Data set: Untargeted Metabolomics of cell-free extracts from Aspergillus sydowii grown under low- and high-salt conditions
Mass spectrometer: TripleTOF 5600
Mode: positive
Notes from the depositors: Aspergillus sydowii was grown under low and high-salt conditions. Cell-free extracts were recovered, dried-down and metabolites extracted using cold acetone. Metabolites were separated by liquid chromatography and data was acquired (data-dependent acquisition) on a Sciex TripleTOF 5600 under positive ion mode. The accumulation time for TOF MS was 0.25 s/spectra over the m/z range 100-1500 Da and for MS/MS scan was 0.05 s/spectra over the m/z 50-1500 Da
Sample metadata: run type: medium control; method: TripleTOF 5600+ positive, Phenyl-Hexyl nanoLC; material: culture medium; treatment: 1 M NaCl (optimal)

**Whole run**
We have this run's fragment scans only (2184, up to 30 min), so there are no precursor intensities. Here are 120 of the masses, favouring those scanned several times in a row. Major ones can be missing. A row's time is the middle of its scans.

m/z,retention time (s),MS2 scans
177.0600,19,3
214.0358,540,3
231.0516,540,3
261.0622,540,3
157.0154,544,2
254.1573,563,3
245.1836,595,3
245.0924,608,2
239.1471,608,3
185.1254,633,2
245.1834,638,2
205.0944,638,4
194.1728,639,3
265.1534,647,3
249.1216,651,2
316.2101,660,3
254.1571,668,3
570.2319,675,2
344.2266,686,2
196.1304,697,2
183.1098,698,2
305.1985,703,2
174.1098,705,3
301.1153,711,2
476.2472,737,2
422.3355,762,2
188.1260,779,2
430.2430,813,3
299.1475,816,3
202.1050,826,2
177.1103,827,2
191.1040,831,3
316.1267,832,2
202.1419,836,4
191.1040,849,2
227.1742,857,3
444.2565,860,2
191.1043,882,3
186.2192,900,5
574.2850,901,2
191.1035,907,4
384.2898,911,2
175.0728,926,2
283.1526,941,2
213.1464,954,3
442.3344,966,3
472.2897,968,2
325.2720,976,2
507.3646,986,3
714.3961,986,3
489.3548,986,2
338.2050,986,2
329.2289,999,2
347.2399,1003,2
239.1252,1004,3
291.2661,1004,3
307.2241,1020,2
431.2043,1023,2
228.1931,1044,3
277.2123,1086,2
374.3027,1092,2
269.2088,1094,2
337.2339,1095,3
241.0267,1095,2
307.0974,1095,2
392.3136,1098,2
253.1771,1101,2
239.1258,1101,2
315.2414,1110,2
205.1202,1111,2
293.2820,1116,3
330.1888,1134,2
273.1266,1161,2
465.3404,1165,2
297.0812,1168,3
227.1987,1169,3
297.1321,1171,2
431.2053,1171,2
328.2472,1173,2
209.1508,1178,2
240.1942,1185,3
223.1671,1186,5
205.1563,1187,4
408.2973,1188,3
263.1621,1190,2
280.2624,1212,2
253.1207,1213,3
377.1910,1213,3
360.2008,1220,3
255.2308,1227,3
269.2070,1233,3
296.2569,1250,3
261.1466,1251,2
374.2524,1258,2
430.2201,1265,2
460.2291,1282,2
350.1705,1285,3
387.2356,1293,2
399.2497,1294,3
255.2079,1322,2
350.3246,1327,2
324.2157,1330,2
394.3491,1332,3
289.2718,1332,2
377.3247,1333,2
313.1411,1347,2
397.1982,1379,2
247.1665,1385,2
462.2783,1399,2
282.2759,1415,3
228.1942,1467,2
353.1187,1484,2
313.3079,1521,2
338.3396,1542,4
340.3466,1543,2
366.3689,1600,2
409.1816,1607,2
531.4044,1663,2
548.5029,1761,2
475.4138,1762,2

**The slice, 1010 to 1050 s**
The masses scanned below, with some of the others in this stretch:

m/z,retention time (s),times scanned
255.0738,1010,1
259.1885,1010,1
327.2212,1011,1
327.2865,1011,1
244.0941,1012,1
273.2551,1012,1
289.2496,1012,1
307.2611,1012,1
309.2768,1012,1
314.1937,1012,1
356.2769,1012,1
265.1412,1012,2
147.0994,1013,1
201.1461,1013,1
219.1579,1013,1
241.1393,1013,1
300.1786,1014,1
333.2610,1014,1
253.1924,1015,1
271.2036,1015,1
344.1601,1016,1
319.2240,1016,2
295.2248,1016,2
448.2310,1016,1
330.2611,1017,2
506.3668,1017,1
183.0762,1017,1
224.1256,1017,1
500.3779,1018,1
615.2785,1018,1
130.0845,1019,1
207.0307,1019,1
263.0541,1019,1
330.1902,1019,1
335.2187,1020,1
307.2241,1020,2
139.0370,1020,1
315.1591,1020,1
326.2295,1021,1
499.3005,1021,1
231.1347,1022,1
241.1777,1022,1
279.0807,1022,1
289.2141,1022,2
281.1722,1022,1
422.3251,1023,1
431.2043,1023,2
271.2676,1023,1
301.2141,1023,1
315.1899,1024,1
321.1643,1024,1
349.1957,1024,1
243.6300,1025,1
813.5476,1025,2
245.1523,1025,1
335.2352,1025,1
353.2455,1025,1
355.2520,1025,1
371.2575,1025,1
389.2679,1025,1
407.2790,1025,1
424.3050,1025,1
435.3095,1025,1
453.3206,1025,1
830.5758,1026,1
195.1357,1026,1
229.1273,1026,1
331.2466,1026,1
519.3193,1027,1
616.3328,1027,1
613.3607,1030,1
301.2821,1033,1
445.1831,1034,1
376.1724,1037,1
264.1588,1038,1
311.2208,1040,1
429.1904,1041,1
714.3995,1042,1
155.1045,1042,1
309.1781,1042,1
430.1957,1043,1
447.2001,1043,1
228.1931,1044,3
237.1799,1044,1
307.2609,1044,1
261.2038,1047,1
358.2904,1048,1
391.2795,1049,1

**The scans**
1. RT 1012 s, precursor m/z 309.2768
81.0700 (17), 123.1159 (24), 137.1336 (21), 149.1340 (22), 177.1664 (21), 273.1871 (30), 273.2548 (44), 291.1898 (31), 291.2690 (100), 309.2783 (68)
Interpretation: The ion is C20H37O2+.
Annotated peaks: 309.2783: C20H37O2+ (precursor); 291.2690: C20H35O+ loss of H2O; 149.1340: C11H17+; 137.1336: C10H17+; 123.1159: C9H15+; 81.0700: C6H9+

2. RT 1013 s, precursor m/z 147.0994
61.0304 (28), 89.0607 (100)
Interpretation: Tentative composition C7H15O3+.
Annotated peaks: 89.0607: C4H9O2+ loss of C3H6O

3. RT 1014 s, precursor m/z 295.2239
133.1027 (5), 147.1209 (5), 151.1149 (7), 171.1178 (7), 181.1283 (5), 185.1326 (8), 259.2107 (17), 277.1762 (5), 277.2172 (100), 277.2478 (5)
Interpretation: The ion is C18H31O3+. Likely class: Fatty Acyls.
Annotated peaks: 277.2172: C18H29O2+ loss of H2O; 133.1027: C10H13+

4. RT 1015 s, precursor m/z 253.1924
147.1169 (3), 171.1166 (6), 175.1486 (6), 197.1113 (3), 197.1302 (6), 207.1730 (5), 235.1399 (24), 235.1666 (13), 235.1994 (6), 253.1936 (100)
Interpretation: Precursor loses C4H8 to 197.1302, C6H6 to 175.1486. No confident formula. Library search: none.

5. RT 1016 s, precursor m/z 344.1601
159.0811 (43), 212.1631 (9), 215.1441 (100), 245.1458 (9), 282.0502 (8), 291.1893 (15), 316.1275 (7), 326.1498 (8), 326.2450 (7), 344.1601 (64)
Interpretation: Tentative formulas, best first: C18H22N3O4+, score 0.32; C16H27NO5P+, score 0.10. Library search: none.

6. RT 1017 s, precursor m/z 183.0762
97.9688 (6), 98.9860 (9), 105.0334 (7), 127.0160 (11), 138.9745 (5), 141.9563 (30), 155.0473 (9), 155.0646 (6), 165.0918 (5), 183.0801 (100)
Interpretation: Tentative composition C6H16O4P+. The call may need more than this one scan.

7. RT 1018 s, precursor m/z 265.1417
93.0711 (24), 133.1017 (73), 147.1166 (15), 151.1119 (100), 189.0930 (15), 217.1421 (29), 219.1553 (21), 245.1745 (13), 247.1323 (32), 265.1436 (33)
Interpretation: The ion is C15H21O4+.
Annotated peaks: 265.1436: C15H21O4+ (precursor); 247.1323: C15H19O3+ loss of H2O; 189.0930: C12H13O2+ loss of C3H8O2; 151.1119: C10H15O+; 147.1166: C11H15+; 133.1017: C10H13+; 93.0711: C7H9+

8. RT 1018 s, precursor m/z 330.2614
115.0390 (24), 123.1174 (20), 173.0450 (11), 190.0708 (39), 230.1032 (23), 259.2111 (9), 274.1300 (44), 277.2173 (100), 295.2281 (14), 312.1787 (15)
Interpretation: C18H36NO4+; most likely C18H32O4 as [M+NH4]+. No structure assigned.
Annotated peaks: 295.2281: C18H31O3+ loss of H2O + NH3; 277.2173: C18H29O2+ loss of 2 H2O + NH3; 123.1174: C9H15+; 115.0390: C5H7O3+

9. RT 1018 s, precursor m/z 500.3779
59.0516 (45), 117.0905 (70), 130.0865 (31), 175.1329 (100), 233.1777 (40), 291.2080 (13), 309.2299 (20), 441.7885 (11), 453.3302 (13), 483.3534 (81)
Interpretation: The ion is C24H54NO9+. Likely class: Organooxygen compounds.
Annotated peaks: 483.3534: C24H51O9+ loss of NH3; 309.2299: C15H33O6+; 175.1329: C9H19O3+; 117.0905: C6H13O2+

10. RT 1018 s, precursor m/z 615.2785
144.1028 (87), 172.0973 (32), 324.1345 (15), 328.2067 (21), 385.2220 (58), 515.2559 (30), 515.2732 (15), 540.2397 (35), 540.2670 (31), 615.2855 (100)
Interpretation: Tentative composition C34H39N4O7+.
Annotated peaks: 615.2855: C34H39N4O7+ (precursor); 540.2397: C33H34NO6+ loss of CH5N3O; 324.1345: C18H18N3O3+; 172.0973: C8H14NO3+; 144.1028: C7H14NO2+

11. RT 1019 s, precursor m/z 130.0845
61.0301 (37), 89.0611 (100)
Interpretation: The ion is C6H12NO2+.
Annotated peaks: 89.0611: C4H9O2+ loss of C2H3N; 61.0301: C2H5O2+ loss of C4H7N

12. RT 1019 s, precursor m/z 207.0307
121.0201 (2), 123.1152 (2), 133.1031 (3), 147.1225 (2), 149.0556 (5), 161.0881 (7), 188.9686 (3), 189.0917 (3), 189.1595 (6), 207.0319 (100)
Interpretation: No confident formula. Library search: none.

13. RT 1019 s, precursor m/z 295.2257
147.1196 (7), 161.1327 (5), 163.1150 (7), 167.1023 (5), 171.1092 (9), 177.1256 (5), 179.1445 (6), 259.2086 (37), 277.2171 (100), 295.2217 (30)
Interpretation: C18H31O3+; most likely C18H30O3 as [M+H]+. No structure assigned.
Annotated peaks: 277.2171: C18H29O2+ loss of H2O; 259.2086: C18H27O+ loss of 2 H2O; 179.1445: C12H19O+; 161.1327: C12H17+

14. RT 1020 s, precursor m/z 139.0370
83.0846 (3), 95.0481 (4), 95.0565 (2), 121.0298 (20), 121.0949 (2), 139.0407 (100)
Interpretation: C7H7O3+; most likely C7H6O3 as [M+H]+. No structure assigned. A better scan would help confirm this.
Annotated peaks: 139.0407: C7H7O3+ (precursor); 121.0298: C7H5O2+ loss of H2O; 95.0481: C6H7O+ loss of CO2
Structure candidates for C7H6O3 [M+H]+, most likely first: 4-Hydroxybenzoic acid, O=C(O)c1ccc(O)cc1: 0.21; 3-oxocyclohexa-1,4-diene-1-carboxylic acid, O=C1C=CCC(C(=O)O)=C1: 0.09; Salicylic acid, O=C(O)c1ccccc1O: 0.07; something else: 0.63

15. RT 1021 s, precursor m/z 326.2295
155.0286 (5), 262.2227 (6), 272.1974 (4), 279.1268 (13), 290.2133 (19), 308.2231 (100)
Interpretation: Tentative composition C18H32NO4+. This ion alone may not settle the call.
Annotated peaks: 308.2231: C18H30NO3+ loss of H2O; 290.2133: C18H28NO2+ loss of 2 H2O

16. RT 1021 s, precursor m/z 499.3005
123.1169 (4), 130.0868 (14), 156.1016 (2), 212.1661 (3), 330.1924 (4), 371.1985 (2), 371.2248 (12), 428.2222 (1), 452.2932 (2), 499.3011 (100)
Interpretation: Tentative formulas, best first: C25H43N2O8+, score 0.08. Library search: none.

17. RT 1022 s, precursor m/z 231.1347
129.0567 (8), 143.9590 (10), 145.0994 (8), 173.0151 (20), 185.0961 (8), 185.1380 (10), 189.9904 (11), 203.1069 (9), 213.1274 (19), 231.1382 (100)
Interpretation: Tentative composition C15H19O2+.

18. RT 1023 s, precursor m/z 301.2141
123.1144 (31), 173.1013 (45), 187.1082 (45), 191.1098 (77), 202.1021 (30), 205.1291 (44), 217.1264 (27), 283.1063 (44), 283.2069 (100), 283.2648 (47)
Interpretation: Tentative composition C20H29O2+.

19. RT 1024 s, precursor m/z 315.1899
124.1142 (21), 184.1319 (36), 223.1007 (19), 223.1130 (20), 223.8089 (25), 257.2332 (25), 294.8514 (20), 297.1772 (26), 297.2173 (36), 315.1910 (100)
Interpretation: Fragments with one fitting formula: 124.1142 C8H14N+. No confident formula. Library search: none.

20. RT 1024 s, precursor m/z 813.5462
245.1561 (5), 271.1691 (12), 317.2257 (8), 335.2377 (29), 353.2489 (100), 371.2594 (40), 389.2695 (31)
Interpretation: The ion is C48H77O10+. Likely class: Steroids and steroid derivatives.
Annotated peaks: 389.2695: C24H37O4+; 371.2594: C24H35O3+; 353.2489: C24H33O2+; 335.2377: C24H31O+; 317.2257: C24H29+; 271.1691: C18H23O2+; 245.1561: C16H21O2+

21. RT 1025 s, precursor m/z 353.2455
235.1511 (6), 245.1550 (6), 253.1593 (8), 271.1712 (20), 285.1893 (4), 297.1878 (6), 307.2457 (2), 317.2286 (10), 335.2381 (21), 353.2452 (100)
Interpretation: The ion is C24H33O2+. Likely class: Steroids and steroid derivatives. May be an in-source fragment.
Annotated peaks: 353.2452: C24H33O2+ (precursor); 335.2381: C24H31O+ loss of H2O; 317.2286: C24H29+ loss of 2 H2O; 307.2457: C23H31+ loss of CH2O2; 297.1878: C20H25O2+ loss of C4H8; 271.1712: C18H23O2+ loss of C6H10; 253.1593: C18H21O+; 245.1550: C16H21O2+; 235.1511: C18H19+

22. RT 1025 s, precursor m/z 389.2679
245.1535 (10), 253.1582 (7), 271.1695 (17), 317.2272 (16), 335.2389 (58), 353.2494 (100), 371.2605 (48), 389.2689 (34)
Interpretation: The ion is C24H37O4+. Likely class: Steroids and steroid derivatives.
Annotated peaks: 389.2689: C24H37O4+ (precursor); 371.2605: C24H35O3+ loss of H2O; 353.2494: C24H33O2+ loss of 2 H2O; 335.2389: C24H31O+ loss of 3 H2O; 317.2272: C24H29+; 271.1695: C18H23O2+; 245.1535: C16H21O2+

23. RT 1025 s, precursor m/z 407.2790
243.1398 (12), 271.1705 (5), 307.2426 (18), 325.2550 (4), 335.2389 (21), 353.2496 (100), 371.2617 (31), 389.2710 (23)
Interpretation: C24H38O5, [M+H]+: 3-alpha-7-beta-12-keto or an isomer (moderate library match). CC(CCC(=O)O)C1CCC2C3C(O)CC4CC(O)CCC4(C)C3CC(=O)C12C Could also be 7-Ketodeoxycholic acid (CC(CCC(=O)O)C1CCC2C3C(=O)CC4CC(O)CCC4(C)C3CC(O)C12C). Compound class: Steroids and steroid derivatives.
Annotated peaks: 389.2710: C24H37O4+ loss of H2O; 371.2617: C24H35O3+ loss of 2 H2O; 353.2496: C24H33O2+ loss of 3 H2O; 335.2389: C24H31O+; 325.2550: C23H33O+; 307.2426: C23H31+

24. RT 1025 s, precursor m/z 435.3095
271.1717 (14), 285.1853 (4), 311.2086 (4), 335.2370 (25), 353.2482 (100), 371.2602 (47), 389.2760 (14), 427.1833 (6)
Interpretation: C26H43O5+; most likely C26H42O5 as [M+H]+. No structure assigned. Likely class: Steroids and steroid derivatives.
Annotated peaks: 371.2602: C24H35O3+; 353.2482: C24H33O2+; 335.2370: C24H31O+
Structure candidates for C26H42O5 [M+H]+, most likely first: CCOC(=O)CCC(C)C1CCC2C3C(O)CC4CC(O)CCC4(C)C3CC(=O)C12C (in silico): 0.19; something else: 0.81

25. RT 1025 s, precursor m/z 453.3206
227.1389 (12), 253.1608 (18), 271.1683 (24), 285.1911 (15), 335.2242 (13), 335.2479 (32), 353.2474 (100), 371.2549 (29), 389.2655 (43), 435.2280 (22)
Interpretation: Tentative composition C26H45O6+. This ion alone may not settle the call.

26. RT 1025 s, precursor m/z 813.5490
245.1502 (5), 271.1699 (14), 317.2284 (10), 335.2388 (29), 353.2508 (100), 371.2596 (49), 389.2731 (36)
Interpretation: Comes out with scan 23, and the two masses fit one molecule, C24H38O5, as [M+H]+ there and [2M+H]+ here. So this ion is probably C48H77O10+.
Annotated peaks: 389.2731: C24H37O4+; 371.2596: C24H35O3+; 353.2508: C24H33O2+; 335.2388: C24H31O+; 317.2284: C24H29+; 271.1699: C18H23O2+

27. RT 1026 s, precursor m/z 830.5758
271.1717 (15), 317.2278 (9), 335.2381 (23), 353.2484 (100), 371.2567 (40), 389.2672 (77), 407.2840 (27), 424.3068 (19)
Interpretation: Comes out with scan 23, and together they fit one molecule, C24H38O5, as [M+H]+ there and [2M+NH4]+ here. [2M+NH4]+ of C24H38O5; best candidate, uncertain: 3-alpha-7-beta-12-keto, CC(CCC(=O)O)C1CCC2C3C(O)CC4CC(O)CCC4(C)C3CC(=O)C12C. Likely class: Steroids and steroid derivatives. This ion alone may not settle the call.
Annotated peaks: 424.3068: C24H42NO5+; 389.2672: C24H37O4+; 371.2567: C24H35O3+; 353.2484: C24H33O2+; 335.2381: C24H31O+; 317.2278: C24H29+; 271.1717: C18H23O2+

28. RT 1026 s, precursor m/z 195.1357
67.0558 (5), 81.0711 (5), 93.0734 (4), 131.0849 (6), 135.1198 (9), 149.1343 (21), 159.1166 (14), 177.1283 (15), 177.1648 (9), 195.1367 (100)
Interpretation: The ion is C12H19O2+.
Annotated peaks: 195.1367: C12H19O2+ (precursor); 177.1283: C12H17O+ loss of H2O; 159.1166: C12H15+ loss of 2 H2O; 149.1343: C11H17+ loss of CH2O2; 131.0849: C10H11+; 81.0711: C6H9+; 67.0558: C5H7+

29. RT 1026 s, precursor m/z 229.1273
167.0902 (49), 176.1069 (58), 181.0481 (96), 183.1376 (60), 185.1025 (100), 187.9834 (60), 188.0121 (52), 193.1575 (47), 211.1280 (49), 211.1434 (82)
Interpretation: No confident formula. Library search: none.

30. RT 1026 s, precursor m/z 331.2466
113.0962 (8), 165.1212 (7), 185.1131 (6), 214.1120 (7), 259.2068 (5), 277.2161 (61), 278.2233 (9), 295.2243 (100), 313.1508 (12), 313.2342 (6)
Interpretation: Tentative composition C18H35O5+. This ion alone may not settle the call.

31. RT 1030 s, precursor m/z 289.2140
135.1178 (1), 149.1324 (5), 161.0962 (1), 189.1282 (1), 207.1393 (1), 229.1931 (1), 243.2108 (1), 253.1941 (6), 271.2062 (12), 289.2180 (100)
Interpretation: C19H29O2+; most likely C19H28O2 as [M+H]+. No structure assigned.
Annotated peaks: 289.2180: C19H29O2+ (precursor); 271.2062: C19H27O+ loss of H2O; 253.1941: C19H25+ loss of 2 H2O; 243.2108: C18H27+ loss of CH2O2; 207.1393: C13H19O2+ loss of C6H10; 189.1282: C13H17O+; 161.0962: C11H13O+; 149.1324: C11H17+; 135.1178: C10H15+
Structure candidates for C19H28O2 [M+H]+, most likely first: CC12CCCC1C1CCC3=CC(=O)C(O)CC3(C)C1CC2: 0.11; CC12CCCC1C1CCC3CCC(=O)C(=O)C3(C)C1CC2: 0.04; CC12CCC3C(CCC4CCCCC43C)C1CC(=O)C2=O: 0.04; something else: 0.81

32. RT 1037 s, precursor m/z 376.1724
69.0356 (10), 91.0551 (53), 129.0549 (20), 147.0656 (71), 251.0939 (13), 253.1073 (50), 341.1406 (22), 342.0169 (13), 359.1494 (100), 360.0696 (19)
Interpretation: C20H26NO6+; most likely C20H22O6 as [M+NH4]+. No structure assigned.
Annotated peaks: 359.1494: C20H23O6+ loss of NH3; 341.1406: C20H21O5+ loss of H2O + NH3; 253.1073: C13H17O5+; 251.0939: C13H15O5+; 147.0656: C6H11O4+; 129.0549: C6H9O3+; 91.0551: C7H7+
Structure candidates for C20H22O6 [M+NH4]+, most likely first: OCC(O)C1OC(c2ccccc2)OC2COC(c3ccccc3)OC21: 0.16; OCC1OC(c2ccccc2)OC2COC(c3ccccc3)OC2C1O: 0.06; OCC1OC(c2ccccc2)OCC2OC(c3ccccc3)OC2C1O: 0.05; OC1COC(c2ccccc2)OCC2OC(c3ccccc3)OC2C1O: 0.05; OCC1OC(c2ccccc2)OC2C(CO)OC(c3ccccc3)OC12: 0.04; something else: 0.64

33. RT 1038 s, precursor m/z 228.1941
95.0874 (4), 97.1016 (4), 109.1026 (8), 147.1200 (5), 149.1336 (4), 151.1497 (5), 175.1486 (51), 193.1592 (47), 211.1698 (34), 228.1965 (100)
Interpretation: The ion is C13H26NO2+. Likely class: Fatty Acyls.
Annotated peaks: 228.1965: C13H26NO2+ (precursor); 211.1698: C13H23O2+ loss of NH3; 193.1592: C13H21O+ loss of H2O + NH3; 175.1486: C13H19+ loss of 2 H2O + NH3; 151.1497: C11H19+ loss of C2H7NO2; 149.1336: C11H17+; 109.1026: C8H13+; 97.1016: C7H13+; 95.0874: C7H11+

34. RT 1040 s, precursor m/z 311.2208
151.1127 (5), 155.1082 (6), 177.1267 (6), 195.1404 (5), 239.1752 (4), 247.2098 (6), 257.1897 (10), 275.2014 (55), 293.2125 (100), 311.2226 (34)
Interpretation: C18H31O4+; most likely C18H30O4 as [M+H]+. No structure assigned.
Annotated peaks: 311.2226: C18H31O4+ (precursor); 293.2125: C18H29O3+ loss of H2O; 275.2014: C18H27O2+ loss of 2 H2O; 257.1897: C18H25O+ loss of 3 H2O; 195.1404: C12H19O2+; 177.1267: C12H17O+; 155.1082: C9H15O2+; 151.1127: C10H15O+

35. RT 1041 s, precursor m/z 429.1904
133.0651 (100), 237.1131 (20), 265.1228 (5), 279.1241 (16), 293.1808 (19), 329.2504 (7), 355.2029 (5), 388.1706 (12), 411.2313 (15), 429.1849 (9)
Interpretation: Tentative composition C24H29O7+. This ion alone may not settle the call.
Annotated peaks: 279.1241: C15H19O5+; 265.1228: C18H17O2+; 237.1131: C13H17O4+; 133.0651: C9H9O+

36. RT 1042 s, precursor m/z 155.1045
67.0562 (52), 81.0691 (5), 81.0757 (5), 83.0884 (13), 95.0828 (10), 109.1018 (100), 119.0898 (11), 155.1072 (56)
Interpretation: C9H15O2+; most likely C9H14O2 as [M+H]+. No structure assigned. A better scan would help confirm this.
Annotated peaks: 155.1072: C9H15O2+ (precursor); 109.1018: C8H13+ loss of CH2O2; 81.0691: C6H9+ loss of C3H6O2; 67.0562: C5H7+ loss of C4H8O2

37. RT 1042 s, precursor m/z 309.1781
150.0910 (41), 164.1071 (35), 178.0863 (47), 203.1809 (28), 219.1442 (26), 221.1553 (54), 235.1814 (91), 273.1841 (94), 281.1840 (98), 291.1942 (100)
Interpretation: Tentative composition C14H30O5P+. The call may need more than this one scan.

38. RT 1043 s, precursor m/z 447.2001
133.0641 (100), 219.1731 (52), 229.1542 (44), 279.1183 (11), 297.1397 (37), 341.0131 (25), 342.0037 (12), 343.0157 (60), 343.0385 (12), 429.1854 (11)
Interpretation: Tentative composition C24H31O8+.

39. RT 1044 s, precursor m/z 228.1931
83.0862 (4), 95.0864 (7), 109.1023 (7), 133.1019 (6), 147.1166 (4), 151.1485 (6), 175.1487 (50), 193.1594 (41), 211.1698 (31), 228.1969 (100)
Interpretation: The ion is C13H26NO2+. Likely class: Fatty Acyls.
Annotated peaks: 228.1969: C13H26NO2+ (precursor); 211.1698: C13H23O2+ loss of NH3; 193.1594: C13H21O+ loss of H2O + NH3; 175.1487: C13H19+ loss of 2 H2O + NH3; 151.1485: C11H19+ loss of C2H7NO2; 147.1166: C11H15+; 133.1019: C10H13+; 109.1023: C8H13+; 95.0864: C7H11+; 83.0862: C6H11+

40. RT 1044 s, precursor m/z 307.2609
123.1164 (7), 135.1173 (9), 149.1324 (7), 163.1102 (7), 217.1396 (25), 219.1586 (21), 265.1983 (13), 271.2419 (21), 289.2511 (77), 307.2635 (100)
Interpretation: The ion is C20H35O2+. A better scan would help confirm this.
Annotated peaks: 307.2635: C20H35O2+ (precursor); 289.2511: C20H33O+ loss of H2O; 271.2419: C20H31+ loss of 2 H2O; 149.1324: C11H17+; 135.1173: C10H15+; 123.1164: C9H15+

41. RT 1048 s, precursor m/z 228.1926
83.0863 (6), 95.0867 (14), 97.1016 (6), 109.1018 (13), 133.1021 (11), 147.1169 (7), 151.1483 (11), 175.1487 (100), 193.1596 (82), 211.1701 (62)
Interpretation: The ion is C13H26NO2+. Likely class: Fatty Acyls.
Annotated peaks: 211.1701: C13H23O2+ loss of NH3; 193.1596: C13H21O+ loss of H2O + NH3; 175.1487: C13H19+ loss of 2 H2O + NH3; 151.1483: C11H19+ loss of C2H7NO2; 147.1169: C11H15+; 133.1021: C10H13+; 109.1018: C8H13+; 97.1016: C7H13+; 95.0867: C7H11+; 83.0863: C6H11+

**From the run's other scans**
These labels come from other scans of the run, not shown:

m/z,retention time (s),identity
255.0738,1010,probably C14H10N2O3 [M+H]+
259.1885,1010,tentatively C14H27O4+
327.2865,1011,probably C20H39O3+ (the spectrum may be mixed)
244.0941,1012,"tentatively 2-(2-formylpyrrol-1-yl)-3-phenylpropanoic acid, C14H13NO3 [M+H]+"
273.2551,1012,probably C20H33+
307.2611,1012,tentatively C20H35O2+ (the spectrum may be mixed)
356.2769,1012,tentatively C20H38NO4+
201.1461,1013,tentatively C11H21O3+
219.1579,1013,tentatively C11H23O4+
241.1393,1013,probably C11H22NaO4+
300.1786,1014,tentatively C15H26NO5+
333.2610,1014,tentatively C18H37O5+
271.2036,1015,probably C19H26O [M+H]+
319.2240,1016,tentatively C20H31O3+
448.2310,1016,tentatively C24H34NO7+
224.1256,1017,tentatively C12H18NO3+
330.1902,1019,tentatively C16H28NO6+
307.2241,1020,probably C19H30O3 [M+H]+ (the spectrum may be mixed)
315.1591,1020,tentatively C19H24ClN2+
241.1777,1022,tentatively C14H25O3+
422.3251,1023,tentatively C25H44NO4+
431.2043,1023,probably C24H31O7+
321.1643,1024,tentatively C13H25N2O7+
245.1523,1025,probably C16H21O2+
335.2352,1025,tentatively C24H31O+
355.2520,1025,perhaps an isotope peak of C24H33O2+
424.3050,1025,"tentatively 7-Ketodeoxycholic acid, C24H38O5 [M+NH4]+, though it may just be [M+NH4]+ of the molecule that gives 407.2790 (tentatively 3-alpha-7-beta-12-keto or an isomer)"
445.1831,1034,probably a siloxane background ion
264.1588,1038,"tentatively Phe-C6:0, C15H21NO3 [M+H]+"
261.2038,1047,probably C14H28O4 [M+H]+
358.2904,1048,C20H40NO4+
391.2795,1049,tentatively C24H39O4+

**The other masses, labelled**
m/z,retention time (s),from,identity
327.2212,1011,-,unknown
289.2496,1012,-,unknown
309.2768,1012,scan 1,C20H37O2+
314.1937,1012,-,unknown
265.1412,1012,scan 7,C15H21O4+
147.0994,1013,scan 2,tentatively C7H15O3+
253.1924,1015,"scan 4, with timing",probably [M+H-H2O]+ of the molecule that gives 271.2036 (C19H26O)
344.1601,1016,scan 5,unknown
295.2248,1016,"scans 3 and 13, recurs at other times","probably C18H30O3 [M+H]+ (perhaps background, or a peak's tail)"
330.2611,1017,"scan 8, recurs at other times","probably C18H32O4 [M+NH4]+ (perhaps background, or a peak's tail)"
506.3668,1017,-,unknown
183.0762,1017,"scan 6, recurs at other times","tentatively C6H16O4P+ (perhaps background, or a peak's tail)"
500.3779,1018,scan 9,C24H54NO9+
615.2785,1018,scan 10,tentatively C34H39N4O7+
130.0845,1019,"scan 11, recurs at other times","C6H12NO2+ (perhaps background, or a peak's tail)"
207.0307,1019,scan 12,unknown
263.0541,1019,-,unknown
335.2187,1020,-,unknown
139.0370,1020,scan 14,probably C7H6O3 [M+H]+
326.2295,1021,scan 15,tentatively C18H32NO4+
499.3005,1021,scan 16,unknown
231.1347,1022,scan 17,tentatively C15H19O2+
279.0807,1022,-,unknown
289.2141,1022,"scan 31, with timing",probably [M+H-H2O]+ of the molecule that gives 307.2241 (C19H30O3)
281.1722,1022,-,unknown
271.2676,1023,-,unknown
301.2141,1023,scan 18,tentatively C20H29O2+
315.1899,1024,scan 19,unknown
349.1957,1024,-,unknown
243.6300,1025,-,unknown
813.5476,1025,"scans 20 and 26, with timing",probably [2M+H]+ of the molecule that gives 407.2790 (tentatively 3-alpha-7-beta-12-keto or an isomer)
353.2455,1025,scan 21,C24H33O2+
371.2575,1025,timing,probably [M+H-2H2O]+ of the molecule that gives 407.2790 (tentatively 3-alpha-7-beta-12-keto or an isomer)
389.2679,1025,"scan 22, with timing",probably [M+H-H2O]+ of the molecule that gives 407.2790 (tentatively 3-alpha-7-beta-12-keto or an isomer)
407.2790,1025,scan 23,"tentatively 3-alpha-7-beta-12-keto or an isomer, C24H38O5 [M+H]+"
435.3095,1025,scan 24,probably C26H42O5 [M+H]+
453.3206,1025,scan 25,tentatively C26H45O6+
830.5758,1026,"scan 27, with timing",probably [2M+NH4]+ of the molecule that gives 407.2790 (tentatively 3-alpha-7-beta-12-keto or an isomer)
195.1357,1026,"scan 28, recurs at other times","C12H19O2+ (perhaps background, or a peak's tail)"
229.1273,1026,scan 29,unknown
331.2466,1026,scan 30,tentatively C18H35O5+
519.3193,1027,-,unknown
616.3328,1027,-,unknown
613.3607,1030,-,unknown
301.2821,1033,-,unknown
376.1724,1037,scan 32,probably C20H22O6 [M+NH4]+
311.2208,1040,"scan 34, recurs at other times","probably C18H30O4 [M+H]+ (perhaps background, or a peak's tail)"
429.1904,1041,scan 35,tentatively C24H29O7+
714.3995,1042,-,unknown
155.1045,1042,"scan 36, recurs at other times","probably C9H14O2 [M+H]+ (perhaps background, or a peak's tail)"
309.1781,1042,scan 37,tentatively C14H30O5P+
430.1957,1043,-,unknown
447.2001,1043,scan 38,tentatively C24H31O8+
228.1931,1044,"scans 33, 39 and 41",C13H26NO2+
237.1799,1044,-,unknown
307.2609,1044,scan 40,probably C20H35O2+

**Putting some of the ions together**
- At 1015 s, 2 masses probably come from one molecule, C19H26O: 271.2036 [M+H]+ and 253.1924 [M+H-H2O]+.
- At 1020 s, 2 masses probably come from one molecule, C19H30O3: 307.2241 [M+H]+ and 289.2141 [M+H-H2O]+.
- At 1025 s, 5 masses probably come from one molecule, tentatively 3-alpha-7-beta-12-keto or an isomer (C24H38O5): 407.2790 [M+H]+, 389.2679 [M+H-H2O]+, 371.2575 [M+H-2H2O]+, 813.5476 [2M+H]+ and 830.5758 [2M+NH4]+.